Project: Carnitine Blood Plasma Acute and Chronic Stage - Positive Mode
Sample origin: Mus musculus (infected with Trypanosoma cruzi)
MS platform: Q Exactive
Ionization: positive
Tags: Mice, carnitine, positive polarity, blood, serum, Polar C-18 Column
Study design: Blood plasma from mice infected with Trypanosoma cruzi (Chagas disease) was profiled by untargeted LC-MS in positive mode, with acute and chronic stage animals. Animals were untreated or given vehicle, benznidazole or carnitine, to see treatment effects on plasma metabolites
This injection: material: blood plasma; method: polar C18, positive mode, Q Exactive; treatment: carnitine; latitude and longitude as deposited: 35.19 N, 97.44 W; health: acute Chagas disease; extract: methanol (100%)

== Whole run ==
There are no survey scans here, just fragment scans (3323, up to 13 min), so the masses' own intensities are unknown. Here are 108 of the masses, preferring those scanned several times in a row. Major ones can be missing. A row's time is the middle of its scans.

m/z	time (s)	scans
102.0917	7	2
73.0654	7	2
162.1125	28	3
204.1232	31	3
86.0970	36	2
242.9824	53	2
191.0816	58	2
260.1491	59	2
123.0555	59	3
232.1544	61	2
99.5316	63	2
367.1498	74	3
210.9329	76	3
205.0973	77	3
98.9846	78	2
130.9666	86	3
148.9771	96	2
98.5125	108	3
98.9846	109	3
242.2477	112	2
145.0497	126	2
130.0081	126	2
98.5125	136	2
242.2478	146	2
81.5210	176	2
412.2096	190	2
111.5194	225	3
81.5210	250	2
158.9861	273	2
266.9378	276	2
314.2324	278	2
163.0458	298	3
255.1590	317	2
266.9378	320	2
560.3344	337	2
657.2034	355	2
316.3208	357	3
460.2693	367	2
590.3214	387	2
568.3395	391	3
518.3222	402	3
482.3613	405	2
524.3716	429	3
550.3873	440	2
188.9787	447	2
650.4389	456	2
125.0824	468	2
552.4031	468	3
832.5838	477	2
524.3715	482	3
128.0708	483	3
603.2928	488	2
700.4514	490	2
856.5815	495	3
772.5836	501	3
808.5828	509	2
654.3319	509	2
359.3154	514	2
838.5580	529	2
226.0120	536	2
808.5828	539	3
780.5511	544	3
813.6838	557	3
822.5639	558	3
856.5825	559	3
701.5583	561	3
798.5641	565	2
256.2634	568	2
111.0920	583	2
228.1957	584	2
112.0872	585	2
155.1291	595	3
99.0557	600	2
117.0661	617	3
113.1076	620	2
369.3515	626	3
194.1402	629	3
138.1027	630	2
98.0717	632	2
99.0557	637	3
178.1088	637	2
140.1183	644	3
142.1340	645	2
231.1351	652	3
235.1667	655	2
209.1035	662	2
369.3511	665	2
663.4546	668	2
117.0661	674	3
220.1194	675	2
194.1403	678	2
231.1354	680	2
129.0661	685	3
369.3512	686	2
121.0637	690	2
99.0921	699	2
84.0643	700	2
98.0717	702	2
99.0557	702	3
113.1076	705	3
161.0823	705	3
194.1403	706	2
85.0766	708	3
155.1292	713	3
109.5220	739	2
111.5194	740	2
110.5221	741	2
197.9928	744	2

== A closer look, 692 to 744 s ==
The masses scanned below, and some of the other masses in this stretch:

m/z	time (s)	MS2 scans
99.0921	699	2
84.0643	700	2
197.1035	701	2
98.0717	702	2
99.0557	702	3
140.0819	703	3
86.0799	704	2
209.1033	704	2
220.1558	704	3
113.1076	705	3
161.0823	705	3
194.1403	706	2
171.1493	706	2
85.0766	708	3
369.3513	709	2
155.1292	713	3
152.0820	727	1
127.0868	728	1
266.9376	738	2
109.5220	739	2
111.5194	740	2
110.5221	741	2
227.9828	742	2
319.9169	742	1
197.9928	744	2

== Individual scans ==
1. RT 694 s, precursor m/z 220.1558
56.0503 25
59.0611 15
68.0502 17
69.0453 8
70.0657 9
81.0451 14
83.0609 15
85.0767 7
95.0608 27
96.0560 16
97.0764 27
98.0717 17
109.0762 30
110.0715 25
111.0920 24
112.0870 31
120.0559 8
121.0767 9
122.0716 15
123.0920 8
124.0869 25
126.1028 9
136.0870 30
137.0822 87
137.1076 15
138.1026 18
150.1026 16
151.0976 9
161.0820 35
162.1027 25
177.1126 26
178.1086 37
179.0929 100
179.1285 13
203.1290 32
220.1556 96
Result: Tentative composition C11H18N5+. Estimated probability 0.52.
Peaks: 56.0503: C3H6N+ | 59.0611: C2H7N2+ | 68.0502: C4H6N+ | 69.0453: C3H5N2+ | 70.0657: C4H8N+ | 81.0451: C4H5N2+ | 83.0609: C4H7N2+ | 85.0767: C4H9N2+ | 95.0608: C5H7N2+ | 96.0560: C4H6N3+ | 97.0764: C5H9N2+ | 98.0717: C4H8N3+ | 109.0762: C6H9N2+ | 110.0715: C5H8N3+ | 111.0920: C6H11N2+ | 112.0870: C5H10N3+ | 120.0559: C6H6N3+ | 121.0767: C7H9N2+ (C4H9N3 lost) | 122.0716: C6H8N3+ (C5H10N2 lost) | 123.0920: C7H11N2+ (C4H7N3 lost) | 124.0869: C6H10N3+ (C5H8N2 lost) | 126.1028: C6H12N3+ (C5H6N2 lost) | 136.0870: C7H10N3+ (C4H8N2 lost) | 137.0822: C6H9N4+ (C5H9N lost) | 137.1076: C8H13N2+ (C3H5N3 lost) | 138.1026: C7H12N3+ (C4H6N2 lost) | 150.1026: C8H12N3+ (C3H6N2 lost) | 151.0976: C7H11N4+ (C4H7N lost) | 161.0820: C8H9N4+ (C3H9N lost) | 162.1027: C9H12N3+ (C2H6N2 lost) | 178.1086: C8H12N5+ (C3H6 lost) | 203.1290: C11H15N4+ (NH3 lost) | 220.1556: C11H18N5+ (precursor)

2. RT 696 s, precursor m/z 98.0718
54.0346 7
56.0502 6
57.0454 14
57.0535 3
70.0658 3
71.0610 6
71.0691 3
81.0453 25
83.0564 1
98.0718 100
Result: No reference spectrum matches. Formula candidates: C4H8N3+, score 0.90. Top candidate: [M+H]+ of C4H7N3. Under C4H8N3+: assigned ions: 81.0453 C4H5N2+, 71.0610 C3H7N2+, 57.0454 C2H5N2+, 56.0502 C3H6N+, 54.0346 C3H4N+. Losses from the precursor: NH3 to 81.0453, HCN to 71.0610.

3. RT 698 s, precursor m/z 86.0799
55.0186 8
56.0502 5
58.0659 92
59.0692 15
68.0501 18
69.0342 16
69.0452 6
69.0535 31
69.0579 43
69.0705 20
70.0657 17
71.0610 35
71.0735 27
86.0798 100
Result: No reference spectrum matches. No confident formula. Losses from the precursor: NH3 to 69.0535.

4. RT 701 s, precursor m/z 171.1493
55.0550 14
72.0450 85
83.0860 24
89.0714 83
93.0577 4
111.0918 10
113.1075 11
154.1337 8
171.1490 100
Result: C9H19N2O+; most likely C9H18N2O as [M+H]+. No structure assigned. Estimated probability 0.89.
Peaks: 55.0550: C4H7+ | 72.0450: C3H6NO+ (C6H13N lost) | 83.0860: C6H11+ (C3H8N2O lost) | 89.0714: C3H9N2O+ (C6H10 lost) | 111.0918: C6H11N2+ (C3H8O lost) | 113.1075: C6H13N2+ (C3H6O lost) | 171.1490: C9H19N2O+ (precursor)
Possible structures for C9H18N2O [M+H]+ (probability): 3-Cyclohexyl-1,1-dimethylurea, CN(C)C(=O)NC1CCCCC1: 0.28 | other: 0.72

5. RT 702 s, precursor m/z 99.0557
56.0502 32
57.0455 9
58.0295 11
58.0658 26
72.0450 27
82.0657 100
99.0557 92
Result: C4H7N2O+; most likely C4H6N2O as [M+H]+. No structure assigned.

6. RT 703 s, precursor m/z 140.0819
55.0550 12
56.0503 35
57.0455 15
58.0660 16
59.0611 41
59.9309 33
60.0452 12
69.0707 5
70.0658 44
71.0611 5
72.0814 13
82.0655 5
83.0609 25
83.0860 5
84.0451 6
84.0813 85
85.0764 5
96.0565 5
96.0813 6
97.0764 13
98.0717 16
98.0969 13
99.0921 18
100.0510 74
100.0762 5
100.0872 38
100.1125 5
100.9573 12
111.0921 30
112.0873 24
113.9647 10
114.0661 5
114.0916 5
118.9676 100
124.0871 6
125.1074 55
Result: Tentative composition C6H10N3O+. Estimated probability 0.81.
Peaks: 55.0550: C4H7+ (C2H3N3O lost) | 56.0503: C3H6N+ (C3H4N2O lost) | 57.0455: C2H5N2+ (C4H5NO lost) | 58.0660: C3H8N+ (C3H2N2O lost) | 59.0611: C2H7N2+ (C4H3NO lost) | 60.0452: C2H6NO+ (C4H4N2 lost) | 69.0707: C5H9+ (CHN3O lost) | 70.0658: C4H8N+ (C2H2N2O lost) | 71.0611: C3H7N2+ (C3H3NO lost) | 72.0814: C4H10N+ (C2N2O lost) | 82.0655: C5H8N+ (CH2N2O lost) | 83.0609: C4H7N2+ (C2H3NO lost) | 84.0451: C4H6NO+ (C2H4N2 lost) | 84.0813: C5H10N+ (CN2O lost) | 85.0764: C4H9N2+ (C2HNO lost) | 96.0565: C4H6N3+ (C2H4O lost) | 97.0764: C5H9N2+ (HNCO lost) | 98.0717: C4H8N3+ (C2H2O lost) | 100.0510: C3H6N3O+ (C3H4 lost) | 100.0762: C5H10NO+ (CN2 lost) | 112.0873: C5H10N3+ (CO lost) | 114.0661: C4H8N3O+ (C2H2 lost)

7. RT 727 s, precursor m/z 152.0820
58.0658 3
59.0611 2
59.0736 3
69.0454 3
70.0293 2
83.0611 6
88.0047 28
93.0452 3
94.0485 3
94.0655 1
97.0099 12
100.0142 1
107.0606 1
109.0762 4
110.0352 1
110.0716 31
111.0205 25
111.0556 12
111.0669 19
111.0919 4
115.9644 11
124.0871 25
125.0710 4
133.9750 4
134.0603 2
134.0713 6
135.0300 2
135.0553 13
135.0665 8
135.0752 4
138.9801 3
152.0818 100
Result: Composition C7H10N3O+; not identified further.

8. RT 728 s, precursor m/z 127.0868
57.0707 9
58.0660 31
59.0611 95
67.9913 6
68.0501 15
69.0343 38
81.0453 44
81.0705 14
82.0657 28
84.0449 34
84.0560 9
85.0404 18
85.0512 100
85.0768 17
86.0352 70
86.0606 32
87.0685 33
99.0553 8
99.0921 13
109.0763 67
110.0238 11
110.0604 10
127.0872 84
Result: Composition C6H11N2O+; not identified further. Estimated probability 0.94.
Peaks: 57.0707: C4H9+ (C2H2N2O lost) | 58.0660: C3H8N+ (C3H3NO lost) | 59.0611: C2H7N2+ (C4H4O lost) | 68.0501: C4H6N+ (C2H5NO lost) | 69.0343: C4H5O+ (C2H6N2 lost) | 81.0453: C4H5N2+ (C2H6O lost) | 82.0657: C5H8N+ (CH3NO lost) | 84.0449: C4H6NO+ (C2H5N lost) | 85.0404: C3H5N2O+ (C3H6 lost) | 85.0768: C4H9N2+ (C2H2O lost) | 86.0606: C4H8NO+ (C2H3N lost) | 99.0553: C4H7N2O+ (C2H4 lost) | 99.0921: C5H11N2+ (CO lost) | 109.0763: C6H9N2+ (H2O lost) | 110.0604: C6H8NO+ (NH3 lost) | 127.0872: C6H11N2O+ (precursor)

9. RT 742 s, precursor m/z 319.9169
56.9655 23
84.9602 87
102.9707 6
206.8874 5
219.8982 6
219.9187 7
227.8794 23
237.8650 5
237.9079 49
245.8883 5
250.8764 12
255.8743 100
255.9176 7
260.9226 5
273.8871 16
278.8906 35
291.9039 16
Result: Reads as inorganic or metal-containing ion. Estimated probability 0.80.

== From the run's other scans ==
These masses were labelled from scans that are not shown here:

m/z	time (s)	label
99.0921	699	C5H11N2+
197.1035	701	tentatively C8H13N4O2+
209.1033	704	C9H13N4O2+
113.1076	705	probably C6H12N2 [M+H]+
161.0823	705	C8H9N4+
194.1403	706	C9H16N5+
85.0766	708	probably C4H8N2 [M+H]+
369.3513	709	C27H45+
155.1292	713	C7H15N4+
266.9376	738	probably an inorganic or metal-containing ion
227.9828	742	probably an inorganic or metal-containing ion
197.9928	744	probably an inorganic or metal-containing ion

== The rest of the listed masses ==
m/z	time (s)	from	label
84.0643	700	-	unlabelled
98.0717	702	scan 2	unlabelled
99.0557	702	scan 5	probably C4H6N2O [M+H]+
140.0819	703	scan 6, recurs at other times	tentatively C6H10N3O+ (perhaps background, or a peak's tail)
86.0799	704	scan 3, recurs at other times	unlabelled (perhaps background, or a peak's tail)
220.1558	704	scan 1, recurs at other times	tentatively C11H18N5+ (perhaps background, or a peak's tail)
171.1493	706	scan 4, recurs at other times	probably C9H18N2O [M+H]+ (perhaps background, or a peak's tail)
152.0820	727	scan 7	probably C7H10N3O+
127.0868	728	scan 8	C6H11N2O+
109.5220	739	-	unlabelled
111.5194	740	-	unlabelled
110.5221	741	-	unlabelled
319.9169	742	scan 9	probably an inorganic or metal-containing ion